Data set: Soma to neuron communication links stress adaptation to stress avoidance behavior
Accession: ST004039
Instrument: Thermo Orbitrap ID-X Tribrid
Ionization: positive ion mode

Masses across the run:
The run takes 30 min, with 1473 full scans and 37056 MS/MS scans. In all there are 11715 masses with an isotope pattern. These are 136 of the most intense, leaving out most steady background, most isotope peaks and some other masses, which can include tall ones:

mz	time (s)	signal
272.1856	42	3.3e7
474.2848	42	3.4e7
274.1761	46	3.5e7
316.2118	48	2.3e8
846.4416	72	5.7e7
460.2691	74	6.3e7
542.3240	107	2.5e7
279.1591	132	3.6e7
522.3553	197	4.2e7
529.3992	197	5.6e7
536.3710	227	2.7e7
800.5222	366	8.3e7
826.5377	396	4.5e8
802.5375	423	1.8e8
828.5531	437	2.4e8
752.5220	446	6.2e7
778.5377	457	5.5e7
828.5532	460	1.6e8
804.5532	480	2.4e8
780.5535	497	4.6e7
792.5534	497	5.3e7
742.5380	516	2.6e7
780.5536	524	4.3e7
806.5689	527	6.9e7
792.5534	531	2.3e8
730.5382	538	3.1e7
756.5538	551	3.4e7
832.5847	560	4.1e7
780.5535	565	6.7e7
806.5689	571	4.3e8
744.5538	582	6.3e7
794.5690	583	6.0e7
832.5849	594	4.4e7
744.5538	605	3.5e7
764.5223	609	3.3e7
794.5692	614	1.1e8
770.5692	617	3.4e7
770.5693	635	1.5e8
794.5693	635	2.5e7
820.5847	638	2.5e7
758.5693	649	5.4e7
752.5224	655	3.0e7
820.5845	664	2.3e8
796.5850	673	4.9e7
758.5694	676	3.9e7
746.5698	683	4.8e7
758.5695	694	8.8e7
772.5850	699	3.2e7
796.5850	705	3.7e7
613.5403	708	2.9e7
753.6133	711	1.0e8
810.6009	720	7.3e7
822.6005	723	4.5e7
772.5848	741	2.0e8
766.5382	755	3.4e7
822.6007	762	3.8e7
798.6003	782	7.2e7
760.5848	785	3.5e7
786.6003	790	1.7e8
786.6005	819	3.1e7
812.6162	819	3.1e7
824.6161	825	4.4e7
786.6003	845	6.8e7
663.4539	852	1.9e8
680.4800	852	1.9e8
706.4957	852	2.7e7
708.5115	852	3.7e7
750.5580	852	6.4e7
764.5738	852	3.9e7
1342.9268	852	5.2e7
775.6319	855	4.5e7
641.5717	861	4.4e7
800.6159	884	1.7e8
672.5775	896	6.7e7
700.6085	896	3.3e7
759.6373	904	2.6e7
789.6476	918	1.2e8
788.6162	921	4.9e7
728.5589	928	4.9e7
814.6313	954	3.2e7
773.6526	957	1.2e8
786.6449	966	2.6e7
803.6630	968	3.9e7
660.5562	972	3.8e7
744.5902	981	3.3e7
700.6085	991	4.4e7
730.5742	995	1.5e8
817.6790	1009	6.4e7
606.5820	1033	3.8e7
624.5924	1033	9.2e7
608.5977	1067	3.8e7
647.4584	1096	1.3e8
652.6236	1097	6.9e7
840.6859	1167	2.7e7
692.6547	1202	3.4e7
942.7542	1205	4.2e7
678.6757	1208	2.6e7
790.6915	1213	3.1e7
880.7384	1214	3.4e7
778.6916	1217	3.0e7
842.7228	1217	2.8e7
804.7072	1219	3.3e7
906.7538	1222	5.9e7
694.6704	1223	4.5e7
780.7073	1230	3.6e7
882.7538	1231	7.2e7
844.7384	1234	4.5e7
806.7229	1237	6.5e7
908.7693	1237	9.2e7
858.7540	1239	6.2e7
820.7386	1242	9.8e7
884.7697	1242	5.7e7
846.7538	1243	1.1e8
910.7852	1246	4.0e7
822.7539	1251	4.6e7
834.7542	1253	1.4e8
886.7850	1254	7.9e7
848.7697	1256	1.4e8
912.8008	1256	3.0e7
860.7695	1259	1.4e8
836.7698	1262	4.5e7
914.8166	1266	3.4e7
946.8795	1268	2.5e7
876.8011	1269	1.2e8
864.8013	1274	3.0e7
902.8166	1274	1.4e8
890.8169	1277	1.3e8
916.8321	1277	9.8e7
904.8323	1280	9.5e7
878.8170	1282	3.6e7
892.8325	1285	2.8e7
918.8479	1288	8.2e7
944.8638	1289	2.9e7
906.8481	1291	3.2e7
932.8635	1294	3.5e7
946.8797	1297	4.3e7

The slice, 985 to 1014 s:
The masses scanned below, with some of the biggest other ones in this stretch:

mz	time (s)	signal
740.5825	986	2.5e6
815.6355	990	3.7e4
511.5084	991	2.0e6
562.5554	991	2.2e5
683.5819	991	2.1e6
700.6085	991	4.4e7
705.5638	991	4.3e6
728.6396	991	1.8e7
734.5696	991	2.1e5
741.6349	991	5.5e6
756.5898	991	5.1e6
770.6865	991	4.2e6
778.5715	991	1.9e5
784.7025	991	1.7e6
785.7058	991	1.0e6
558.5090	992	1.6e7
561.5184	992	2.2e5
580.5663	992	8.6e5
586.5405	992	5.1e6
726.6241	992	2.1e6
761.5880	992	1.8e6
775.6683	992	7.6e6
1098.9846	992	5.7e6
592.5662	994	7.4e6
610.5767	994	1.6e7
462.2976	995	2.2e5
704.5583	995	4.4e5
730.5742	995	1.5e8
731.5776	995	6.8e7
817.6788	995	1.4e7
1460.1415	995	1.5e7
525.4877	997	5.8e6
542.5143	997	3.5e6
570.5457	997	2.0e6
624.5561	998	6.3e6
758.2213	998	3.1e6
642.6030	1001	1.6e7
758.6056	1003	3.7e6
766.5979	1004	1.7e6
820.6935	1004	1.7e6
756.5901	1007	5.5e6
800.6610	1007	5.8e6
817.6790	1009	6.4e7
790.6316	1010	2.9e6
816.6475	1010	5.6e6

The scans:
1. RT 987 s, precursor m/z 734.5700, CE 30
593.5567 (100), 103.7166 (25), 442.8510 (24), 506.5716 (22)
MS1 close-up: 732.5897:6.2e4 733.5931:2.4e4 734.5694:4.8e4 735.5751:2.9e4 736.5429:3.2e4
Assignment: Best ion formula, uncertain: C40H81NO8P+.

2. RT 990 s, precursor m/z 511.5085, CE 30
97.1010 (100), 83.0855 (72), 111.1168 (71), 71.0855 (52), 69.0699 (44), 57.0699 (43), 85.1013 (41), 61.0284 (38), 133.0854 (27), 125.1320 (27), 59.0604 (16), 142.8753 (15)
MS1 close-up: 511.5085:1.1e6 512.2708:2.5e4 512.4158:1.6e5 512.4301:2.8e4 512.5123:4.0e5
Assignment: Best ion formula, uncertain: C33H67O3+.

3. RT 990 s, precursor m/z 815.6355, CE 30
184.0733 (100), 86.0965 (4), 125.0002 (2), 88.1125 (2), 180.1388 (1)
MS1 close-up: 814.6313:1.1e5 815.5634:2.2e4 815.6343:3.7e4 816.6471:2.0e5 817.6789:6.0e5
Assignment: Probably PC 38:2, C46H88NO8P, as [M+H]+. The selected precursor is its M+1 isotope peak.

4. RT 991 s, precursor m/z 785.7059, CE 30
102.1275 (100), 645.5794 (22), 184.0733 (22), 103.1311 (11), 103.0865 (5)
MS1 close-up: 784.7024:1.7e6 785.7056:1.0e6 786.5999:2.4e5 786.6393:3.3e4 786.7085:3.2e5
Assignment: Fragments with one fitting formula: 103.0865 C4H11N2O+, 102.1275 C6H16N+.

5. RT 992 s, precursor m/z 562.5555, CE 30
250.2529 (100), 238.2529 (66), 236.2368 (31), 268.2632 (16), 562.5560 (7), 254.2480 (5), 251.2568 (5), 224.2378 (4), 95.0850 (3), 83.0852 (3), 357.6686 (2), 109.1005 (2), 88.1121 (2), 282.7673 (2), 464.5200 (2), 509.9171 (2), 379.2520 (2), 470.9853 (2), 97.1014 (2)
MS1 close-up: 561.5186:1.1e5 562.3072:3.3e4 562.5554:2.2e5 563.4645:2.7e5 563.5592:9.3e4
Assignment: Ion formula C37H72NO2+; adduct and structure open.

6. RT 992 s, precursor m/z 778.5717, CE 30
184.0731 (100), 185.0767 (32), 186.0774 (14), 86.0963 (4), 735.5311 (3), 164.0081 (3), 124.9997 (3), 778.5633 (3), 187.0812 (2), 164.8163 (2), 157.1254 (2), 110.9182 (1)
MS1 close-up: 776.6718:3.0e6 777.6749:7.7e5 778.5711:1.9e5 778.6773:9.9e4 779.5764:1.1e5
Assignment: Ion formula C43H82NNaO7P+; adduct and structure open. Another ion of the same compound would help confirm this.

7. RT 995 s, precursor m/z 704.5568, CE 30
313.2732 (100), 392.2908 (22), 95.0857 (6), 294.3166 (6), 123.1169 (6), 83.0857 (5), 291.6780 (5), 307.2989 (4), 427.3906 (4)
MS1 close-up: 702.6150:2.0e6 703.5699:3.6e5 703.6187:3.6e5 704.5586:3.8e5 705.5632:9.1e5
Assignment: [M+H]+ of PE O-34:1, C39H78NO7P; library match, given at the level the spectrum supports. Only the total of carbons and double bonds is known.

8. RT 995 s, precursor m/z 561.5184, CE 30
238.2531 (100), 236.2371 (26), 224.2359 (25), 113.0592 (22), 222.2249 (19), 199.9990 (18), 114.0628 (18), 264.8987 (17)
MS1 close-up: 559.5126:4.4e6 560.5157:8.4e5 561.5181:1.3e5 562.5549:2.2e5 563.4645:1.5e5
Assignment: Fragments with one fitting formula: 113.0592 C6H9O2+. Tentative formulas, best first: C32H69N2O5+ 0.23.

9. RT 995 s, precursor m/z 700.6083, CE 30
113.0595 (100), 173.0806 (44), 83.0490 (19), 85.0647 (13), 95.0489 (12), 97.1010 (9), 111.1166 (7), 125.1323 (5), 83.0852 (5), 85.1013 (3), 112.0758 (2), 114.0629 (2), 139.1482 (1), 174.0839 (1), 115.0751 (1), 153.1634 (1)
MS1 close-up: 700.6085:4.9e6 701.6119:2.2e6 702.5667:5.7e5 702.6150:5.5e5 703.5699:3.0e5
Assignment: Ion formula C41H82NO7+; adduct and structure open.

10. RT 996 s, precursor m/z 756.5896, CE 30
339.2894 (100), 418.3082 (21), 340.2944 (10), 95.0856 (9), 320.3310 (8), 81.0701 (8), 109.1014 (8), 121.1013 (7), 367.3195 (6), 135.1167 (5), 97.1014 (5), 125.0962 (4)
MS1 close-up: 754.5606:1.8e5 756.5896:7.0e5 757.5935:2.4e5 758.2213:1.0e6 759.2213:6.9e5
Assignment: Lipid PE O-38:3 (C43H82NO7P, [M+H]+); chains and positions are not fixed.

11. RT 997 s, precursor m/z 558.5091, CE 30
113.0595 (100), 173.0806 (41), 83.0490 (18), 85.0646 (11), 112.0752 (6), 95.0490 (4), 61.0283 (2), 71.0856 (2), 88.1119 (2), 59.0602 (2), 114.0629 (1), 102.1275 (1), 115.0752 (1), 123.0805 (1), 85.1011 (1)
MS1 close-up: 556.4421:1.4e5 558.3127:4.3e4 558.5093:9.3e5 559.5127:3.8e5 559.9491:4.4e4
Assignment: Ion formula C33H68NO5+; adduct and structure open.

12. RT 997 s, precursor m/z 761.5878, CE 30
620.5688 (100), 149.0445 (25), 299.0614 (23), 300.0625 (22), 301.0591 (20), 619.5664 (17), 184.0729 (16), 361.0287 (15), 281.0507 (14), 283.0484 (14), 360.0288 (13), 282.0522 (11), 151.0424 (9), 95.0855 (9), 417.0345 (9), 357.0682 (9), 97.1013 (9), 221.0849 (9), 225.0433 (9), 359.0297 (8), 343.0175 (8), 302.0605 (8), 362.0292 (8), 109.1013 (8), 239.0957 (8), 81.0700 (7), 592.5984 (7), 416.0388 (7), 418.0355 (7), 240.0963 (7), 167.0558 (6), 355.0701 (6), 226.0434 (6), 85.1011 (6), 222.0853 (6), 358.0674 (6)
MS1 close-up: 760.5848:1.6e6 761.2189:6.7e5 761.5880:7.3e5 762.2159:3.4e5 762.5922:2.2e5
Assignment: Mass differences fit C2H8NO4P to 620.5688. Fragments with one fitting formula: 149.0445 C5H9O5+, 109.1013 C8H13+, 97.1013 C7H13+, 95.0855 C7H11+, 81.0700 C6H9+. The spectrum may be mixed.

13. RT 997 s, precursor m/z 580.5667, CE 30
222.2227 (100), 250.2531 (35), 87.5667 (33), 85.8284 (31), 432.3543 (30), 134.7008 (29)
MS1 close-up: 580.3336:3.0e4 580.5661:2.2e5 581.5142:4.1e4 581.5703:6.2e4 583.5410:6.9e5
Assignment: Best ion formula, uncertain: C37H74NO3+.

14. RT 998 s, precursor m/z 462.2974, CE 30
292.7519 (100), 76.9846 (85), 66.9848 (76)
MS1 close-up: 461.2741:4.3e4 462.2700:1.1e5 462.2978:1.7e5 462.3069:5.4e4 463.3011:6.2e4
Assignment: Best ion formula, uncertain: C23H45NO6P+. Another ion of the same compound would help confirm this. Some main peaks are unassigned, so the spectrum may be mixed.

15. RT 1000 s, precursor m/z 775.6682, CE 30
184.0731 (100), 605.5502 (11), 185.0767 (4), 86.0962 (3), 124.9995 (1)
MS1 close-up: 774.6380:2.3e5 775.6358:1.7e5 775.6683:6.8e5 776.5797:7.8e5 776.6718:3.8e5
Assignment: SM 39:0;O2, C44H91N2O6P, [M+H]+; sphingomyelin by its class-specific fragments. Only the total of carbons and double bonds is known.

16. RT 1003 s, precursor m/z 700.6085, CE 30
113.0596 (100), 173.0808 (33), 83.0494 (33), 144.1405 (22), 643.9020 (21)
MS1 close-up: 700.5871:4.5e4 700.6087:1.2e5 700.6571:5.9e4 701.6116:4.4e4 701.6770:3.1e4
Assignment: Best ion formula, uncertain: C41H82NO7+. The spectrum may be mixed.

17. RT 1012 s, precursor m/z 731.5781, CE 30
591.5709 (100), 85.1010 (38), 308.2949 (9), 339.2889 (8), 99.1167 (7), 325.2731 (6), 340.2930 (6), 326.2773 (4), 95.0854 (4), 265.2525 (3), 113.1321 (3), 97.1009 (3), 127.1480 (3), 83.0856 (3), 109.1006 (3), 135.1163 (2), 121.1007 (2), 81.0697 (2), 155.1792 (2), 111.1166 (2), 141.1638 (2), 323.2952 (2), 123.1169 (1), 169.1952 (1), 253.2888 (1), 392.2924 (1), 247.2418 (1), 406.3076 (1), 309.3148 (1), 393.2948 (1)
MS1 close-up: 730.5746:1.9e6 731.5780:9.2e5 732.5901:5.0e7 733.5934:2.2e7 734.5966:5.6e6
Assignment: Best ion formula, uncertain: C41H81NO7P+. The selected precursor is its M+1 isotope peak.

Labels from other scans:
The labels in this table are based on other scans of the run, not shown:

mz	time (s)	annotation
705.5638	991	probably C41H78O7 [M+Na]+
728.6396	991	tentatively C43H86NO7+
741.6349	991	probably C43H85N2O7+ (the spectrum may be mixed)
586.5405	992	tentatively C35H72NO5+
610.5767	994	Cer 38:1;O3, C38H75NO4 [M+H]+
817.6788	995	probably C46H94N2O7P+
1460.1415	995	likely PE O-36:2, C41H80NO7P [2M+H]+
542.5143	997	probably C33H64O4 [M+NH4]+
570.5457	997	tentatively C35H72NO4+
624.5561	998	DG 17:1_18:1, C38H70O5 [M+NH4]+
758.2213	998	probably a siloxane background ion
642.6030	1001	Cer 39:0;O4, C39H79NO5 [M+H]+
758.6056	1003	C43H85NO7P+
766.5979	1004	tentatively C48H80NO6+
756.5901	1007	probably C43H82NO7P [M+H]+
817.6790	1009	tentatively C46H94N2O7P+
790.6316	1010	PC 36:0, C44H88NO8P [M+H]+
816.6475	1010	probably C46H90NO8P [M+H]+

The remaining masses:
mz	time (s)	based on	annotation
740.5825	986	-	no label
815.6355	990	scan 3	perhaps an isotope peak of C46H89NO8P+
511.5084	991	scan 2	tentatively C33H67O3+
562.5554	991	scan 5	C37H72NO2+
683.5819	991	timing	probably [M+H]+ of the molecule that gives 705.5638 (C41H78O7)
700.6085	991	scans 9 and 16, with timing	probably [M+NH4]+ of the molecule that gives 705.5638 (C41H78O7)
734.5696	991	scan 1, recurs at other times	tentatively C40H81NO8P+ (perhaps background, or a peak's tail)
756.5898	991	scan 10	PE O-38:3, C43H82NO7P [M+H]+
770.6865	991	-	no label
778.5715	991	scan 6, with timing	probably [M+Na]+ of the molecule that gives 756.5898 (PE O-38:3)
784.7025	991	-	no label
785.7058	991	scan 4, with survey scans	probably an isotope peak of 784.7025
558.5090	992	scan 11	C33H68NO5+
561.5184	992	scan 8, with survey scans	probably an isotope peak of 558.5090
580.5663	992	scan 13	tentatively C37H74NO3+
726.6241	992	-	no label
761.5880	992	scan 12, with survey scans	probably an isotope peak of 760.5847
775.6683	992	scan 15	SM 39:0;O2, C44H91N2O6P [M+H]+
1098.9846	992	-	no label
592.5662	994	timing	probably [M+H-H2O]+ of the molecule that gives 610.5767 (Cer 38:1;O3)
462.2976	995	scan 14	tentatively C23H45NO6P+ (the spectrum may be mixed)
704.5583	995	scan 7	putatively PE O-34:1, C39H78NO7P [M+H]+
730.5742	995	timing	probably [M+H]+ of the molecule that gives 1460.1415 (likely PE O-36:2)
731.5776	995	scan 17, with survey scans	probably an isotope peak of 730.5742
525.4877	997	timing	probably [M+H]+ of the molecule that gives 542.5143 (C33H64O4)
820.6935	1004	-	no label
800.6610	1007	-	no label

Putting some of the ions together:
- At 991 s, 2 masses probably come from one molecule, PE O-38:3 (C43H82NO7P): 756.5898 [M+H]+ and 778.5715 [M+Na]+.
- At 991 s, 3 masses probably come from one molecule, C41H78O7: 705.5638 [M+Na]+, 683.5819 [M+H]+ and 700.6085 [M+NH4]+.
- At 994 s, 2 masses probably come from one molecule, Cer 38:1;O3 (C38H75NO4): 610.5767 [M+H]+ and 592.5662 [M+H-H2O]+.
- At 995 s, 2 masses probably come from one molecule, likely PE O-36:2 (C41H80NO7P): 1460.1415 [2M+H]+ and 730.5742 [M+H]+.
- At 997 s, 2 masses probably come from one molecule, C33H64O4: 542.5143 [M+NH4]+ and 525.4877 [M+H]+.